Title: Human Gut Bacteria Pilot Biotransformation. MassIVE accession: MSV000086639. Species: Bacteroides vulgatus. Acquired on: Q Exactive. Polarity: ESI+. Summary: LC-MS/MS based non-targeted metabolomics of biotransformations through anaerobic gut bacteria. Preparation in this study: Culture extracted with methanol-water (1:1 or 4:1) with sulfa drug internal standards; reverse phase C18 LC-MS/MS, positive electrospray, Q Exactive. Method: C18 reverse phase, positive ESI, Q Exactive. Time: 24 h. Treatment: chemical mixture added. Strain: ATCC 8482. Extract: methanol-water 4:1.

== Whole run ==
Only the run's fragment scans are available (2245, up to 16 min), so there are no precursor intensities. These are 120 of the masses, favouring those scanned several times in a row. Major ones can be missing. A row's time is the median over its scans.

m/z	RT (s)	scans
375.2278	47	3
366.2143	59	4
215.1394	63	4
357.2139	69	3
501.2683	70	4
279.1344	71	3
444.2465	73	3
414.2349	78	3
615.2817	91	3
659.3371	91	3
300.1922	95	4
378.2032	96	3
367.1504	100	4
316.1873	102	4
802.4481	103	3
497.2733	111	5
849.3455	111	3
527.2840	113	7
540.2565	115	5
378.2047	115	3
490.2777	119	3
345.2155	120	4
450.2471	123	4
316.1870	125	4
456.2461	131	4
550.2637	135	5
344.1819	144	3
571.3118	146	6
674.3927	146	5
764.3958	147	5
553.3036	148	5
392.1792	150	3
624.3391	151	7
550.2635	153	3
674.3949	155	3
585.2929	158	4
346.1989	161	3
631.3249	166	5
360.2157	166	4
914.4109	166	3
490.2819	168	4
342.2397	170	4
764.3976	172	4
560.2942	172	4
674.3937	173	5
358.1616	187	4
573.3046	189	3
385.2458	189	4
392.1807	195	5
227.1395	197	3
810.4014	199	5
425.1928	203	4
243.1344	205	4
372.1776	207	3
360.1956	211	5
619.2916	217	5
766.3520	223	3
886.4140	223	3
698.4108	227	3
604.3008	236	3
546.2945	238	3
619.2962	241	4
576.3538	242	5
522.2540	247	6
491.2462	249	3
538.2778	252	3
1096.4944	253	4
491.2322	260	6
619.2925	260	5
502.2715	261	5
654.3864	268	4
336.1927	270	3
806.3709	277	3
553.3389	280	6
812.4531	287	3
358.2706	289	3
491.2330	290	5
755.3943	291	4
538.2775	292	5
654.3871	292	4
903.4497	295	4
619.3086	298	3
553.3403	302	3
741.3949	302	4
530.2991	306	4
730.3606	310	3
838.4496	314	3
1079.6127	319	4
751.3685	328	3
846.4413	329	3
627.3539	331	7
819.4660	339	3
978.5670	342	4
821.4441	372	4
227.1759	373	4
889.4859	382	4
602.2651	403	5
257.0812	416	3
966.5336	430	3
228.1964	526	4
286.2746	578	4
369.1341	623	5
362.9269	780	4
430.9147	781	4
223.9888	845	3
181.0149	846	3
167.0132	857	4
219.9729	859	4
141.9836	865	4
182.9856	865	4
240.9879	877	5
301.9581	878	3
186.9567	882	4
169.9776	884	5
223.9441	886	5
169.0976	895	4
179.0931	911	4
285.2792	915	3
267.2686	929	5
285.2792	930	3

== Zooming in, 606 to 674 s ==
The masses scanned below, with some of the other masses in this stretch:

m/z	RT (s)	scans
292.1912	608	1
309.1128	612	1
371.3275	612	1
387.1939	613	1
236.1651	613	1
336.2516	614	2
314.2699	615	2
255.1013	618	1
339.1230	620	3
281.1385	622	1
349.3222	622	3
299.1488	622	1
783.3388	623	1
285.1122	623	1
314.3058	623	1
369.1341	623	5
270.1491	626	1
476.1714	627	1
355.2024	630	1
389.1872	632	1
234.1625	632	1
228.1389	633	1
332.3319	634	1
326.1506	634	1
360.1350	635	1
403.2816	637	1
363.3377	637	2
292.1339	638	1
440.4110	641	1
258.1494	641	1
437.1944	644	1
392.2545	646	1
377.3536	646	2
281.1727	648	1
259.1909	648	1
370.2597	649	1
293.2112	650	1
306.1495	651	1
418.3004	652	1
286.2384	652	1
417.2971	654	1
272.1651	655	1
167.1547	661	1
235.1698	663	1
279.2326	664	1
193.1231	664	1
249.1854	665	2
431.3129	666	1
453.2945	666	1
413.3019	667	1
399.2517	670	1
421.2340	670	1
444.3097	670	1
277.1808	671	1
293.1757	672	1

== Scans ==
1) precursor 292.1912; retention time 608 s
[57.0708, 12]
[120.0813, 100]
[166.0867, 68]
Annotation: Putatively Phe-C8:0 (C17H25NO3, [M+H]+): CCCCCCCC(=O)NC(Cc1ccccc1)C(=O)O.
Peak formulas, by exact mass: 57.0708: C4H9+ | 120.0813: C8H10N+ phenylalanine immonium | 166.0867: C9H12NO2+ (loss of C8H14O)

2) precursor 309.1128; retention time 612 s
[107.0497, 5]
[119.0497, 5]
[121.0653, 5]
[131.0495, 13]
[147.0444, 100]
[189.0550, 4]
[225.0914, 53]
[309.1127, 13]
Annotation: [M+H]+, C19H16O4, O=C(C=Cc1ccc(O)cc1)CC(=O)C=Cc1ccc(O)cc1, Bisdemethoxycurcumin [level 2] Ambiguous: 5-hydroxy-1,7-bis(4-hydroxyphenyl)hepta-1,4,6-trien-3-one (O=C(C=Cc1ccc(O)cc1)C=C(O)C=Cc1ccc(O)cc1) fits too.
Peak formulas, by exact mass: 107.0497: C7H7O+ | 119.0497: C8H7O+ (loss of C11H10O3) | 121.0653: C8H9O+ (loss of C11H8O3) | 131.0495: C9H7O+ (loss of C10H10O3) | 147.0444: C9H7O2+ (loss of C10H10O2) | 189.0550: C11H9O3+ (loss of C8H8O) | 225.0914: C15H13O2+ (loss of C4H4O2) | 309.1127: C19H17O4+ (precursor)

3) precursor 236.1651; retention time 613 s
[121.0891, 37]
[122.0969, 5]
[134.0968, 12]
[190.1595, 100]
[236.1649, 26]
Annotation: Likely formula C14H21NO2 ([M+H]+, ion C14H22NO2+). Estimated probability 1.00.
Peak formulas, by exact mass: 121.0891: C8H11N+• | 122.0969: C8H12N+ (loss of C6H10O2) | 134.0968: C9H12N+ (loss of C5H10O2) | 190.1595: C13H20N+ (loss of CH2O2) | 236.1649: C14H22NO2+ (precursor)
Possible structures for C14H21NO2 [M+H]+ (probability): 11% 2-(2,6-dimethylanilino)-4-methylpentanoic acid, Cc1cccc(C)c1NC(CC(C)C)C(=O)O | 6% 2-(3,5-dimethylanilino)-4-methylpentanoic acid, Cc1cc(C)cc(NC(CC(C)C)C(=O)O)c1 | 83% not listed

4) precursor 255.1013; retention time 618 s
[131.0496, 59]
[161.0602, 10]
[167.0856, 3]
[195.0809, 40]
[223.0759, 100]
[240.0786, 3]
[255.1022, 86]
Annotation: Ion formula C16H15O3+; adduct and structure open. Estimated probability 1.00.
Peak formulas, by exact mass: 131.0496: C9H7O+ (loss of C7H8O2) | 161.0602: C10H9O2+ (loss of C6H6O) | 195.0809: C14H11O+ (loss of C2H4O2) | 223.0759: C15H11O2+ (loss of CH4O) | 255.1022: C16H15O3+ (precursor)

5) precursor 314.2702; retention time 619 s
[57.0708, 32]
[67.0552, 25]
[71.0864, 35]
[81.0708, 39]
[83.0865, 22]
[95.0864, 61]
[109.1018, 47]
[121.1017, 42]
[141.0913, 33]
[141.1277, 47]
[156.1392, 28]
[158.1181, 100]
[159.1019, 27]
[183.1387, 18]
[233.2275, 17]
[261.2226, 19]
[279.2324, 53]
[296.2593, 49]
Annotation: Ion formula C18H36NO3+; adduct and structure open. Estimated probability 1.00.
Peak formulas, by exact mass: 57.0708: C4H9+ | 67.0552: C5H7+ | 71.0864: C5H11+ | 81.0708: C6H9+ | 83.0865: C6H11+ | 95.0864: C7H11+ | 109.1018: C8H13+ | 121.1017: C9H13+ | 141.0913: C8H13O2+ (loss of C10H23NO) | 141.1277: C9H17O+ (loss of C9H19NO2) | 156.1392: C9H18NO+ (loss of C9H18O2) | 158.1181: C8H16NO2+ (loss of C10H20O) | 159.1019: C8H15O3+ (loss of C10H21N) | 183.1387: C11H19O2+ (loss of C7H17NO) | 233.2275: C17H29+ | 261.2226: C18H29O+ (loss of 2 H2O + NH3) | 279.2324: C18H31O2+ (loss of H2O + NH3) | 296.2593: C18H34NO2+ (loss of H2O)

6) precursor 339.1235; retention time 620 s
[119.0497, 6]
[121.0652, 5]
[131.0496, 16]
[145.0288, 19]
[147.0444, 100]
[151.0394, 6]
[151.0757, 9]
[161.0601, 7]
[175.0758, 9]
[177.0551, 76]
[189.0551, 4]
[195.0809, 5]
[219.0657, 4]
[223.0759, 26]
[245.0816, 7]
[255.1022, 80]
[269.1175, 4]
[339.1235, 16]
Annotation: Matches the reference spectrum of Demethoxycurcumin. Formula C20H18O5, ion [M+H]+, structure O=C(C=Cc1ccc(O)c(OC)c1)CC(=O)C=Cc1ccc(O)cc1.
Peak formulas, by exact mass: 119.0497: C8H7O+ | 121.0652: C8H9O+ | 131.0496: C9H7O+ | 145.0288: C9H5O2+ (loss of C11H14O3) | 147.0444: C9H7O2+ coumaroyl acylium | 151.0394: C8H7O3+ (loss of C12H12O2) | 151.0757: C9H11O2+ (loss of C11H8O3) | 161.0601: C10H9O2+ (loss of C10H10O3) | 175.0758: C11H11O2+ (loss of C9H8O3) | 177.0551: C10H9O3+ feruloyl acylium | 189.0551: C11H9O3+ (loss of C9H10O2) | 195.0809: C14H11O+ (loss of C6H8O4) | 219.0657: C12H11O4+ (loss of C8H8O) | 223.0759: C15H11O2+ (loss of C5H8O3) | 255.1022: C16H15O3+ (loss of C4H4O2) | 269.1175: C17H17O3+ (loss of C3H2O2) | 339.1235: C20H19O5+ (precursor)

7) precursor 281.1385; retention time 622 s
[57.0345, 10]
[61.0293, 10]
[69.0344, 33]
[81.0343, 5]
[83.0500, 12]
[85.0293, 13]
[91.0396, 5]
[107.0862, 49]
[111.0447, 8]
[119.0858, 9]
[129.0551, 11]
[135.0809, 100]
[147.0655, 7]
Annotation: Ion formula C15H21O5+; adduct and structure open. Estimated probability 1.00.
Peak formulas, by exact mass: 57.0345: C3H5O+ | 61.0293: C2H5O2+ | 69.0344: C4H5O+ | 81.0343: C5H5O+ | 83.0500: C5H7O+ (loss of C10H14O4) | 85.0293: C4H5O2+ (loss of C11H16O3) | 91.0396: C3H7O3+ (loss of C12H14O2) | 107.0862: C8H11+ (loss of C7H10O5) | 111.0447: C6H7O2+ (loss of C9H14O3) | 119.0858: C9H11+ (loss of C6H10O5) | 129.0551: C6H9O3+ (loss of C9H12O2) | 135.0809: C9H11O+ (loss of C6H10O4) | 147.0655: C6H11O4+ (loss of C9H10O)
Possible structures for C15H22O6 [M+H-H2O]+ (probability): 27% Cc1ccc(C2OC(CO)C(O)C(C(O)CO)O2)cc1C | 9% Cc1ccc(C2OCC(O)C(C(O)C(O)CO)O2)cc1C | 7% Cc1ccc(C2OCC(O)C(C(O)C(O)CO)O2)c(C)c1 | 57% not listed

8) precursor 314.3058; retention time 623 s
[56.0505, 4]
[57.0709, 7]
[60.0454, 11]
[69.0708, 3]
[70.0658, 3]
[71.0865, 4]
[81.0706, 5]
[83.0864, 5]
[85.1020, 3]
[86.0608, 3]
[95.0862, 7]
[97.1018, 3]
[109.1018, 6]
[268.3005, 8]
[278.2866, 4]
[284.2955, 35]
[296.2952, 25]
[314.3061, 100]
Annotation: Ion formula C19H40NO2+; adduct and structure open. Estimated probability 1.00.
Peak formulas, by exact mass: 56.0505: C3H6N+ | 57.0709: C4H9+ | 60.0454: C2H6NO+ | 69.0708: C5H9+ | 70.0658: C4H8N+ | 71.0865: C5H11+ | 81.0706: C6H9+ | 83.0864: C6H11+ | 85.1020: C6H13+ | 86.0608: C4H8NO+ | 95.0862: C7H11+ | 97.1018: C7H13+ | 109.1018: C8H13+ | 268.3005: C18H38N+ (loss of CH2O2) | 284.2955: C18H38NO+ (loss of CH2O) | 296.2952: C19H38NO+ (loss of H2O) | 314.3061: C19H40NO2+ (precursor)
Possible structures for C19H39NO2 [M+H]+ (probability): 10% 2-amino-1-hydroxynonadecan-3-one, CCCCCCCCCCCCCCCCC(=O)C(N)CO | 90% not listed

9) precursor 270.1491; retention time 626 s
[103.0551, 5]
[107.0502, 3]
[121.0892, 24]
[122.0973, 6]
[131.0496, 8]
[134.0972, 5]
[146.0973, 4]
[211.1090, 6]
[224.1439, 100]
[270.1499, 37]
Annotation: Likely formula C17H19NO2 ([M+H]+, ion C17H20NO2+). Estimated probability 0.99. Class: Carboxylic acids and derivatives.
Peak formulas, by exact mass: 103.0551: C8H7+ (loss of C9H13NO2) | 121.0892: C8H11N+• | 122.0973: C8H12N+ (loss of C9H8O2) | 131.0496: C9H7O+ (loss of C8H13NO) | 134.0972: C9H12N+ (loss of C8H8O2) | 146.0973: C10H12N+ (loss of C7H8O2) | 224.1439: C16H18N+ (loss of CH2O2) | 270.1499: C17H20NO2+ (precursor)
Possible structures for C17H19NO2 [M+H]+ (probability): 12% Cc1cc(C)cc(NC(Cc2ccccc2)C(=O)O)c1 (in silico) | 3% 2-(3,4-dimethylanilino)-3-phenylpropanoic acid, Cc1ccc(NC(Cc2ccccc2)C(=O)O)cc1C | 3% 2-(2,6-dimethylanilino)-3-phenylpropanoic acid, Cc1cccc(C)c1NC(Cc1ccccc1)C(=O)O | 82% not listed

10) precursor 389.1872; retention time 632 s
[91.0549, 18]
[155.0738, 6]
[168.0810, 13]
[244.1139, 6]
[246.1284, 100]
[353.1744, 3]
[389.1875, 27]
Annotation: Likely formula C24H24N2O3 ([M+H]+, ion C24H25N2O3+). Estimated probability 0.78.
Peak formulas, by exact mass: 91.0549: C7H7+ | 168.0810: C12H10N+ | 246.1284: C18H16N+ (loss of C6H9NO3) | 389.1875: C24H25N2O3+ (precursor)

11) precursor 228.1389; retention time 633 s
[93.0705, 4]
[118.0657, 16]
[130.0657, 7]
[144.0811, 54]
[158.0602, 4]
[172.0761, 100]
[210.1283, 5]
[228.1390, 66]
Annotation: Likely formula C15H17NO ([M+H]+, ion C15H18NO+). Estimated probability 0.95.
Peak formulas, by exact mass: 93.0705: C7H9+ (loss of C8H9NO) | 118.0657: C8H8N+ (loss of C7H10O) | 130.0657: C9H8N+ (loss of C6H10O) | 144.0811: C10H10N+ (loss of C5H8O) | 158.0602: C10H8NO+ (loss of C5H10) | 172.0761: C11H10NO+ (loss of C4H8) | 210.1283: C15H16N+ (loss of H2O) | 228.1390: C15H18NO+ (precursor)

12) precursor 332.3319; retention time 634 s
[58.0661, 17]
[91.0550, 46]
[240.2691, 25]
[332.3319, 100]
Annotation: Benzyl-dimethyl-tetradecylammonium, CCCCCCCCCCCCCC[N+](C)(C)Cc1ccccc1 or a close isomer (C23H42N, [M]+). Estimated probability 0.97. Class: Benzene and substituted derivatives.
Peak formulas, by exact mass: 58.0661: C3H8N+ | 91.0550: C7H7+ | 240.2691: C16H34N+ (loss of C7H8) | 332.3319: C23H42N+ (precursor)

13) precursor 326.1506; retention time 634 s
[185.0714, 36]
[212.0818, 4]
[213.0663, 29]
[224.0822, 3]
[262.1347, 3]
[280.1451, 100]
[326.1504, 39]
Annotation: Likely formula C18H19N3O3 ([M+H]+, ion C18H20N3O3+). Estimated probability 1.00.
Peak formulas, by exact mass: 185.0714: C11H9N2O+ (loss of C7H11NO2) | 212.0818: C12H10N3O+ (loss of C6H10O2) | 213.0663: C12H9N2O2+ (loss of C6H11NO) | 280.1451: C17H18N3O+ (loss of CH2O2) | 326.1504: C18H20N3O3+ (precursor)
Possible structures for C18H19N3O3 [M+H]+ (probability): 5% CCC(C)C(NC(=O)c1cc2c(cn1)[nH]c1ccccc12)C(=O)O | 4% CC(C)CC(NC(=O)c1nccc2c1[nH]c1ccccc12)C(=O)O (in silico) | 3% CC(C)CC(NC(=O)c1cc2c(cn1)[nH]c1ccccc12)C(=O)O | 88% not listed

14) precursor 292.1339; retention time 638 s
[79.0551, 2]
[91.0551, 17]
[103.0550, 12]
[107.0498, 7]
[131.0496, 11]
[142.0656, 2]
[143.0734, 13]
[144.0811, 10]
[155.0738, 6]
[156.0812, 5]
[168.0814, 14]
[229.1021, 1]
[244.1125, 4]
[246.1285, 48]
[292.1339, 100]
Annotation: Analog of 3-phenyl-2-pyrrolylpropanoic acid (O=C(O)C(Cc1ccccc1)n1cccc1); mass difference +76.0313, +C6H4. Likely C19H17NO2, observed as [M+H]+. The scaffold is a hypothesis.
Peak formulas, by exact mass: 79.0551: C6H7+ | 91.0551: C7H7+ | 103.0550: C8H7+ (loss of C11H11NO2) | 107.0498: C7H7O+ (loss of C12H11NO) | 131.0496: C9H7O+ (loss of C10H11NO) | 144.0811: C10H10N+ (loss of C9H8O2) | 155.0738: C11H9N+• | 156.0812: C11H10N+ (loss of C8H8O2) | 168.0814: C12H10N+ (loss of C7H8O2) | 229.1021: C18H13+ (loss of CH5NO2) | 244.1125: C18H14N+ (loss of CH4O2) | 246.1285: C18H16N+ (loss of CH2O2) | 292.1339: C19H18NO2+ (precursor)

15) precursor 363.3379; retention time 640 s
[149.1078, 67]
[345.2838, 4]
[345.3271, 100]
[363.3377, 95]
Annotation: Ion formula C23H43N2O+; adduct and structure open. Estimated probability 0.99.
Peak formulas, by exact mass: 149.1078: C9H13N2+ | 345.3271: C23H41N2+ (loss of H2O) | 363.3377: C23H43N2O+ (precursor)

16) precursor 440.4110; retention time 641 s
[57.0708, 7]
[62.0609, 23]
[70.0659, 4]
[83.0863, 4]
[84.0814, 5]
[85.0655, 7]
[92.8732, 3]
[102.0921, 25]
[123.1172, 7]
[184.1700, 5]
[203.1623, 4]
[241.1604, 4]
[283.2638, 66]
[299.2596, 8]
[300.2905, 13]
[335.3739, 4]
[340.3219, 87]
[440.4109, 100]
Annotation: Likely formula C27H53NO3 ([M+H]+, ion C27H54NO3+). Estimated probability 0.97. Class: Fatty Acyls.
Peak formulas, by exact mass: 57.0708: C4H9+ | 62.0609: C2H8NO+ | 70.0659: C4H8N+ | 83.0863: C6H11+ | 84.0814: C5H10N+ | 85.0655: C5H9O+ | 102.0921: C5H12NO+ | 123.1172: C9H15+ | 184.1700: C11H22NO+ | 283.2638: C18H35O2+ (loss of C9H19NO) | 299.2596: C18H35O3+ (loss of C9H19N) | 300.2905: C18H38NO2+ (loss of C9H16O) | 340.3219: C21H42NO2+ (loss of C6H12O) | 440.4109: C27H54NO3+ (precursor)
Possible structures for C27H53NO3 [M+H]+ (probability): 20% CCCCCCCCCCCCCCCC(=O)OCCN1C(C)(C)CC(O)CC1(C)C (in silico) | 80% not listed

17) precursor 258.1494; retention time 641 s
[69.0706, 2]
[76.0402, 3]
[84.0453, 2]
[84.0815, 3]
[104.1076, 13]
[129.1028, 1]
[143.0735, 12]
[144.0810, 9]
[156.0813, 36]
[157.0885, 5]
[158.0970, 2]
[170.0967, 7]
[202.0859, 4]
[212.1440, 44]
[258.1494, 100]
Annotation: Likely formula C16H19NO2 ([M+H]+, ion C16H20NO2+). Estimated probability 0.97.
Peak formulas, by exact mass: 69.0706: C5H9+ (loss of C11H11NO2) | 76.0402: C2H6NO2+ (loss of C14H14) | 84.0815: C5H10N+ (loss of C11H10O2) | 104.1076: C5H14NO+ (loss of C11H6O) | 143.0735: C10H9N+• | 144.0810: C10H10N+ (loss of C6H10O2) | 156.0813: C11H10N+ (loss of C5H10O2) | 157.0885: C11H11N+• | 158.0970: C11H12N+ (loss of C5H8O2) | 170.0967: C12H12N+ (loss of C4H8O2) | 202.0859: C12H12NO2+ (loss of C4H8) | 212.1440: C15H18N+ (loss of CH2O2) | 258.1494: C16H20NO2+ (precursor)
Possible structures for C16H19NO2 [M+H]+ (probability): 15% 4-methyl-2-(naphthalen-2-ylamino)pentanoic acid, CC(C)CC(Nc1ccc2ccccc2c1)C(=O)O | 85% not listed

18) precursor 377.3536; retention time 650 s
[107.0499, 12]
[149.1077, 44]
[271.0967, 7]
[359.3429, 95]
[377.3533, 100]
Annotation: Likely formula C24H44N2O ([M+H]+, ion C24H45N2O+). Estimated probability 0.83.
Peak formulas, by exact mass: 107.0499: C7H7O+ | 149.1077: C9H13N2+ | 359.3429: C24H43N2+ (loss of H2O) | 377.3533: C24H45N2O+ (precursor)

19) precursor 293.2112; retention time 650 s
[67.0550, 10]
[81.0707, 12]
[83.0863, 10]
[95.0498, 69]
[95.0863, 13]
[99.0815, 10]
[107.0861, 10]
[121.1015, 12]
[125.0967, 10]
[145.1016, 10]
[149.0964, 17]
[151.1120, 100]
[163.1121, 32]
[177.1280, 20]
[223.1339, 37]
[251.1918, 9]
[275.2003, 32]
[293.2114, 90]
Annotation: Ion formula C18H29O3+; adduct and structure open. Estimated probability 1.00.
Peak formulas, by exact mass: 67.0550: C5H7+ | 81.0707: C6H9+ | 83.0863: C6H11+ | 95.0498: C6H7O+ (loss of C12H22O2) | 95.0863: C7H11+ (loss of C11H18O3) | 99.0815: C6H11O+ (loss of C12H18O2) | 107.0861: C8H11+ (loss of C10H18O3) | 121.1015: C9H13+ (loss of C9H16O3) | 125.0967: C8H13O+ (loss of C10H16O2) | 145.1016: C11H13+ (loss of C7H16O3) | 149.0964: C10H13O+ (loss of C8H16O2) | 151.1120: C10H15O+ (loss of C8H14O2) | 163.1121: C11H15O+ (loss of C7H14O2) | 177.1280: C12H17O+ (loss of C6H12O2) | 223.1339: C13H19O3+ (loss of C5H10) | 293.2114: C18H29O3+ (precursor)

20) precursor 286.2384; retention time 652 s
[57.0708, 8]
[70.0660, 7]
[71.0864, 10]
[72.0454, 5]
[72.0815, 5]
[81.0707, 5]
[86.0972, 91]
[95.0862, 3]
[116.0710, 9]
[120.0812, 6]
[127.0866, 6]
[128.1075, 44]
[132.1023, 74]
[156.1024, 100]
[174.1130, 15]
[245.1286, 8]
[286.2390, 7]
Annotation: Likely formula C16H31NO3 ([M+H]+, ion C16H32NO3+). Estimated probability 0.99.
Peak formulas, by exact mass: 57.0708: C4H9+ | 70.0660: C4H8N+ | 71.0864: C5H11+ | 72.0454: C3H6NO+ | 72.0815: C4H10N+ | 81.0707: C6H9+ | 86.0972: C5H12N+ | 116.0710: C5H10NO2+ (loss of C11H22O) | 120.0812: C8H10N+ | 128.1075: C7H14NO+ (loss of C9H18O2) | 132.1023: C6H14NO2+ (loss of C10H18O) | 156.1024: C8H14NO2+ (loss of C8H18O) | 174.1130: C8H16NO3+ (loss of C8H16) | 286.2390: C16H32NO3+ (precursor)
Possible structures for C16H31NO3 [M+H]+ (probability): 41% Leu-C10:0, CCCCCCCCCC(=O)NC(CC(C)C)C(=O)O | 59% not listed

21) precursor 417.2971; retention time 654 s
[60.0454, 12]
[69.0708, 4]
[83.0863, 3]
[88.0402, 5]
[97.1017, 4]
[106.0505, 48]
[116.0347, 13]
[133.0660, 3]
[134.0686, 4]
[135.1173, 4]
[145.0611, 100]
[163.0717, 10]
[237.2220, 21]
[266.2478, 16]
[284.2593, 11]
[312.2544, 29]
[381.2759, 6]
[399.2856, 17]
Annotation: Likely formula C21H40N2O6 ([M+H]+, ion C21H41N2O6+). Estimated probability 0.98.
Peak formulas, by exact mass: 60.0454: C2H6NO+ | 88.0402: C3H6NO2+ | 97.1017: C7H13+ | 106.0505: C3H8NO3+ | 116.0347: C4H6NO3+ | 145.0611: C5H9N2O3+ | 163.0717: C5H11N2O4+ | 237.2220: C16H29O+ (loss of C5H12N2O5) | 266.2478: C17H32NO+ (loss of C4H9NO5) | 284.2593: C17H34NO2+ (loss of C4H7NO4) | 312.2544: C18H34NO3+ (loss of C3H7NO3) | 381.2759: C21H37N2O4+ (loss of 2 H2O) | 399.2856: C21H39N2O5+ (loss of H2O)
Possible structures for C21H40N2O6 [M+H]+ (probability): 15% CCCCCCCCCCCCCC(O)CC(=O)NCC(=O)NC(CO)C(=O)O (in silico) | 6% CC(C)CCCCCCCCCCC(O)CC(=O)NCC(=O)NC(CO)C(=O)O (in silico) | 79% not listed

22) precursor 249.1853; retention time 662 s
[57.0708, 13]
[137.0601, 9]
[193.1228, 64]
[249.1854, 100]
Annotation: Likely 3',5'-Bis(tert-butyl)-4'-hydroxyacetophenone, CC(=O)c1cc(C(C)(C)C)c(O)c(C(C)(C)C)c1 (C16H24O2, [M+H]+). Estimated probability 0.76.
Peak formulas, by exact mass: 57.0708: C4H9+ (loss of C12H16O2) | 137.0601: C8H9O2+ (loss of C8H16) | 193.1228: C12H17O2+ (loss of C4H8) | 249.1854: C16H25O2+ (precursor)
Possible structures for C16H24O2 [M+H]+ (probability): 76% 3',5'-Bis(tert-butyl)-4'-hydroxyacetophenone, CC(=O)c1cc(C(C)(C)C)c(O)c(C(C)(C)C)c1 | 3% 1-(3,5-ditert-butyl-2-hydroxyphenyl)ethanone, CC(=O)c1cc(C(C)(C)C)cc(C(C)(C)C)c1O | 3% 7-tert-butyl-2,2,8-trimethyl-3,4-dihydrochromen-6-ol, Cc1c2c(cc(O)c1C(C)(C)C)CCC(C)(C)O2 | 18% not listed

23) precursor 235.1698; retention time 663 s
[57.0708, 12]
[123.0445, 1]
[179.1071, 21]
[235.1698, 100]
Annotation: Likely 3,5-Ditert-butyl-4-hydroxybenzaldehyde, CC(C)(C)c1cc(C=O)cc(C(C)(C)C)c1O (C15H22O2, [M+H]+). Estimated probability 0.88.
Peak formulas, by exact mass: 57.0708: C4H9+ (loss of C11H14O2) | 123.0445: C7H7O2+ (loss of C8H16) | 179.1071: C11H15O2+ (loss of C4H8) | 235.1698: C15H23O2+ (precursor)
Possible structures for C15H22O2 [M+H]+ (probability): 88% 3,5-Ditert-butyl-4-hydroxybenzaldehyde, CC(C)(C)c1cc(C=O)cc(C(C)(C)C)c1O | 6% 3,5-Di-tert-butylsalicylaldehyde, CC(C)(C)c1cc(C=O)c(O)c(C(C)(C)C)c1 | 6% not listed

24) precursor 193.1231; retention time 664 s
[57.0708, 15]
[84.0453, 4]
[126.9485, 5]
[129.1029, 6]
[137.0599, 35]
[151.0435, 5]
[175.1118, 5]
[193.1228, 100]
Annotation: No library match. No confident formula. Neutral losses: H2O to 175.1118, C4H8 to 137.0599.

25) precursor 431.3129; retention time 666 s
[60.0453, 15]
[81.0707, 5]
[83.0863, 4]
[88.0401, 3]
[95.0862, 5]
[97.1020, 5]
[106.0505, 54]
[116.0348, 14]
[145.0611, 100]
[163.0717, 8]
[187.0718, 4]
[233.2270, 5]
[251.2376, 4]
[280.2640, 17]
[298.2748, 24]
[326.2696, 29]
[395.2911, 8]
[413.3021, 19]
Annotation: Likely formula C22H42N2O6 ([M+H]+, ion C22H43N2O6+). Estimated probability 0.99.
Peak formulas, by exact mass: 60.0453: C2H6NO+ | 81.0707: C6H9+ | 83.0863: C6H11+ | 95.0862: C7H11+ | 97.1020: C7H13+ | 106.0505: C3H8NO3+ | 116.0348: C4H6NO3+ | 145.0611: C5H9N2O3+ | 163.0717: C5H11N2O4+ | 233.2270: C17H29+ (loss of C5H14N2O6) | 251.2376: C17H31O+ (loss of C5H12N2O5) | 280.2640: C18H34NO+ (loss of C4H9NO5) | 298.2748: C18H36NO2+ (loss of C4H7NO4) | 326.2696: C19H36NO3+ (loss of C3H7NO3) | 395.2911: C22H39N2O4+ (loss of 2 H2O) | 413.3021: C22H41N2O5+ (loss of H2O)

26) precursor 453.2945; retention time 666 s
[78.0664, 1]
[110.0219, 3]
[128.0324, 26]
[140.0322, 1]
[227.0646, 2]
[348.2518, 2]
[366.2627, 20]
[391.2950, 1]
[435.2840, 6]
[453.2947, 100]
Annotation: Comes out with scan 25, and the two masses fit one molecule, C22H42N2O6, as [M+H]+ there and [M+Na]+ here. The ion is then C22H42N2NaO6+.
Peak formulas, by exact mass: 110.0219: C3H5NNaO2+ | 128.0324: C3H7NNaO3+ | 140.0322: C4H7NNaO3+ | 227.0646: C7H12N2NaO5+ | 348.2518: C19H35NNaO3+ (loss of C3H7NO3) | 366.2627: C19H37NNaO4+ (loss of C3H5NO2) | 391.2950: C21H40N2NaO3+ (loss of CH2O3) | 435.2840: C22H40N2NaO5+ (loss of H2O) | 453.2947: C22H42N2NaO6+ (precursor)
Possible structures for C22H42N2O6 [M+Na]+ (probability): 44% N-3-hydroxy-13-methyl-hexadecanoyl glycyl-serine, CC(C)CCCCCCCCCCCC(O)CC(=O)NCC(=O)NC(CO)C(=O)O | 5% CCCCCCCCCCCCCCC(O)CC(=O)NCC(=O)NC(CO)C(=O)O (in silico) | 51% not listed

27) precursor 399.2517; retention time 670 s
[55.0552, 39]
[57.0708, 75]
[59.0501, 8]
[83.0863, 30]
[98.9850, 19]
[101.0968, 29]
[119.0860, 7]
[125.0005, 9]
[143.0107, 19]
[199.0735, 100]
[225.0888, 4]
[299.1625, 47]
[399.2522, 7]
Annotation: Tri(butoxyethyl)phosphate, CCCCOCCOP(=O)(OCCOCCCC)OCCOCCCC; C18H39O7P, [M+H]+. No standard was run. Estimated probability 0.97.
Peak formulas, by exact mass: 55.0552: C4H7+ | 57.0708: C4H9+ | 59.0501: C3H7O+ | 83.0863: C6H11+ | 98.9850: H4O4P+ | 101.0968: C6H13O+ | 119.0860: C9H11+ | 125.0005: C2H6O4P+ | 143.0107: C2H8O5P+ | 199.0735: C6H16O5P+ | 225.0888: C8H18O5P+ (loss of C10H22O2) | 299.1625: C12H28O6P+ (loss of C6H12O) | 399.2522: C18H40O7P+ (precursor)
Possible structures for C18H39O7P [M+H]+ (probability): 97% Tri(butoxyethyl)phosphate, CCCCOCCOP(=O)(OCCOCCCC)OCCOCCCC | 3% not listed

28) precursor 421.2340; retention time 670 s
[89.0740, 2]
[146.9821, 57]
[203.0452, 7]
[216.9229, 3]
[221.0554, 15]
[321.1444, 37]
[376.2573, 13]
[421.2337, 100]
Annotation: Appears at about the same time as scan 27, and together they fit one molecule, C18H39O7P, as [M+H]+ there and [M+Na]+ here. The ion is then C18H39NaO7P+.
Peak formulas, by exact mass: 146.9821: C2H5NaO4P+ | 203.0452: C6H13NaO4P+ | 221.0554: C6H15NaO5P+ | 321.1444: C12H27NaO6P+ (loss of C6H12O) | 421.2337: C18H39NaO7P+ (precursor)
Possible structures for C18H39O7P [M+Na]+ (probability): 17% Tri(butoxyethyl)phosphate, CCCCOCCOP(=O)(OCCOCCCC)OCCOCCCC | 83% not listed

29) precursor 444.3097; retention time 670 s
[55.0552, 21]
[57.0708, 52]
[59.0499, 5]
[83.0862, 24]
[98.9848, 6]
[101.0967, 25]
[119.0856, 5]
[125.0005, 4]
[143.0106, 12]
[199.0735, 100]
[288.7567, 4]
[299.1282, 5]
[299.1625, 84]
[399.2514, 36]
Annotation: Likely formula C20H43O7P ([M+NH4]+, ion C20H47NO7P+). Estimated probability 0.88.
Peak formulas, by exact mass: 55.0552: C4H7+ | 57.0708: C4H9+ | 59.0499: C3H7O+ | 83.0862: C6H11+ | 98.9848: H4O4P+ | 101.0967: C6H13O+ | 119.0856: C9H11+ | 125.0005: C2H6O4P+ | 143.0106: C2H8O5P+ | 199.0735: C6H16O5P+ | 299.1625: C12H28O6P+ (loss of C8H19NO) | 399.2514: C18H40O7P+ (loss of C2H7N)

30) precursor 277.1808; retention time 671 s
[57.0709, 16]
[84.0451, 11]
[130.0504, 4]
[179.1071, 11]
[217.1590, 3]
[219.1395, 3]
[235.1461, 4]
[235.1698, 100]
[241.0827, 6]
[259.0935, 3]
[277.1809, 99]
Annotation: Likely formula C17H24O3 ([M+H]+, ion C17H25O3+). Estimated probability 0.79.
Peak formulas, by exact mass: 57.0709: C4H9+ | 179.1071: C11H15O2+ (loss of C6H10O) | 235.1698: C15H23O2+ (loss of C2H2O) | 277.1809: C17H25O3+ (precursor)
Possible structures for C17H24O3 [M+H]+ (probability): 38% (2,6-ditert-butyl-4-formylphenyl) acetate, CC(=O)Oc1c(C(C)(C)C)cc(C=O)cc1C(C)(C)C | 5% (2,4-ditert-butyl-6-formylphenyl) acetate, CC(=O)Oc1c(C=O)cc(C(C)(C)C)cc1C(C)(C)C | 3% (3,6-ditert-butyl-2-formylphenyl) acetate, CC(=O)Oc1c(C(C)(C)C)ccc(C(C)(C)C)c1C=O | 3% CC(=O)OC=C1C=C(C(C)(C)C)C(=O)C(C(C)(C)C)=C1 | 51% not listed

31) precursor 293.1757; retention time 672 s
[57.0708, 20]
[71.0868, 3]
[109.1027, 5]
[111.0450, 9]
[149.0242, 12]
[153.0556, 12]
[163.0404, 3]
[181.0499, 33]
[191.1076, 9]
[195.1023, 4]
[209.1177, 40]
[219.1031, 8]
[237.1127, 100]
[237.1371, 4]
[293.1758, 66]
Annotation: Likely formula C17H24O4 ([M+H]+, ion C17H25O4+). Estimated probability 0.81.
Peak formulas, by exact mass: 57.0708: C4H9+ | 111.0450: C6H7O2+ (loss of C11H18O2) | 149.0242: C8H5O3+ (loss of C9H20O) | 153.0556: C8H9O3+ (loss of C9H16O) | 181.0499: C9H9O4+ (loss of C8H16) | 191.1076: C12H15O2+ (loss of C5H10O2) | 195.1023: C11H15O3+ (loss of C6H10O) | 209.1177: C12H17O3+ (loss of C5H8O) | 219.1031: C13H15O3+ (loss of C4H10O) | 237.1127: C13H17O4+ (loss of C4H8) | 293.1758: C17H25O4+ (precursor)

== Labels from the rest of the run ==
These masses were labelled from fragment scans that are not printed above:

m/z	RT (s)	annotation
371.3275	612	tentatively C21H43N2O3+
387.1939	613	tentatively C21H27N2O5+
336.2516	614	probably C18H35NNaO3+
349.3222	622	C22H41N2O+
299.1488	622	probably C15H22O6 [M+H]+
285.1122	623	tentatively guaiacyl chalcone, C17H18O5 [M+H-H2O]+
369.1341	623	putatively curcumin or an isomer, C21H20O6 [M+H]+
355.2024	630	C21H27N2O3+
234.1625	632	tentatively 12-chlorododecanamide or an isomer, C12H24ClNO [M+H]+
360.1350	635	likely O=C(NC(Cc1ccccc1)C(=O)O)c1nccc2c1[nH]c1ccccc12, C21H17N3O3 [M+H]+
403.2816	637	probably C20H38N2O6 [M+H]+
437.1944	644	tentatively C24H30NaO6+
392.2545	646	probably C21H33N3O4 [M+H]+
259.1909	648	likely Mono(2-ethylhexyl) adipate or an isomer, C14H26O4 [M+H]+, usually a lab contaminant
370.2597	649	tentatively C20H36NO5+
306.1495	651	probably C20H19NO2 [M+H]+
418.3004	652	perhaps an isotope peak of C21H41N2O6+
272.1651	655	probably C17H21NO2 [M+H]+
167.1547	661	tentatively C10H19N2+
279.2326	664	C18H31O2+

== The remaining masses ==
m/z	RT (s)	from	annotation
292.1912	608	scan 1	putatively Phe-C8:0, C17H25NO3 [M+H]+
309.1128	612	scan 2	putatively Bisdemethoxycurcumin or an isomer, C19H16O4 [M+H]+
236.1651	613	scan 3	probably C14H21NO2 [M+H]+
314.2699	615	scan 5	C18H36NO3+
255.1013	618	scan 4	C16H15O3+
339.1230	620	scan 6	putatively Demethoxycurcumin, C20H18O5 [M+H]+
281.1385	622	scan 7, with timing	probably [M+H-H2O]+ of the molecule that gives 299.1488 (C15H22O6)
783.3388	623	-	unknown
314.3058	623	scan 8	C19H40NO2+
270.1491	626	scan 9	probably C17H19NO2 [M+H]+
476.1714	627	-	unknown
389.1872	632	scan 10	probably C24H24N2O3 [M+H]+
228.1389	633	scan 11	probably C15H17NO [M+H]+
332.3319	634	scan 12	Benzyl-dimethyl-tetradecylammonium or an isomer, C23H42N [M]+, usually a lab contaminant
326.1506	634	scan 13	probably C18H19N3O3 [M+H]+
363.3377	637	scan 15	C23H43N2O+
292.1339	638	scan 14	probably C19H17NO2 [M+H]+
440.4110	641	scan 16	probably C27H53NO3 [M+H]+
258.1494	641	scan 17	probably C16H19NO2 [M+H]+
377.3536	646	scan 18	probably C24H44N2O [M+H]+
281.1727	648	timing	probably [M+Na]+ of the molecule that gives 259.1909 (likely Mono(2-ethylhexyl) adipate or an isomer), usually a lab contaminant
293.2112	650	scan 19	C18H29O3+
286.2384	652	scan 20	probably C16H31NO3 [M+H]+
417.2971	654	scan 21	probably C21H40N2O6 [M+H]+
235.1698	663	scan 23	likely 3,5-Ditert-butyl-4-hydroxybenzaldehyde, C15H22O2 [M+H]+, usually a lab contaminant
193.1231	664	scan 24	unknown
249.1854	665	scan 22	likely 3',5'-Bis(tert-butyl)-4'-hydroxyacetophenone, C16H24O2 [M+H]+, usually a lab contaminant
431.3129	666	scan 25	probably C22H42N2O6 [M+H]+
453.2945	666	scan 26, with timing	probably [M+Na]+ of the molecule that gives 431.3129 (C22H42N2O6)
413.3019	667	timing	probably [M+H-H2O]+ of the molecule that gives 431.3129 (C22H42N2O6)
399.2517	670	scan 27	Tri(butoxyethyl)phosphate, C18H39O7P [M+H]+, usually a lab contaminant
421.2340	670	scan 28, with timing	probably [M+Na]+ of the molecule that gives 399.2517 (Tri(butoxyethyl)phosphate), usually a lab contaminant
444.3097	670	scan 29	probably C20H43O7P [M+NH4]+
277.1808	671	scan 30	probably C17H24O3 [M+H]+
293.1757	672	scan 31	probably C17H24O4 [M+H]+

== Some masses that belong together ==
- At 622 s, 2 masses probably come from one molecule, C15H22O6: 299.1488 [M+H]+ and 281.1385 [M+H-H2O]+.
- At 648 s, 2 masses probably come from one molecule, likely Mono(2-ethylhexyl) adipate or an isomer (C14H26O4), usually a lab contaminant: 259.1909 [M+H]+ and 281.1727 [M+Na]+.
- At 666 s, 3 masses probably come from one molecule, C22H42N2O6: 431.3129 [M+H]+, 453.2945 [M+Na]+ and 413.3019 [M+H-H2O]+.
- At 670 s, 2 masses probably come from one molecule, Tri(butoxyethyl)phosphate (C18H39O7P), usually a lab contaminant: 399.2517 [M+H]+ and 421.2340 [M+Na]+.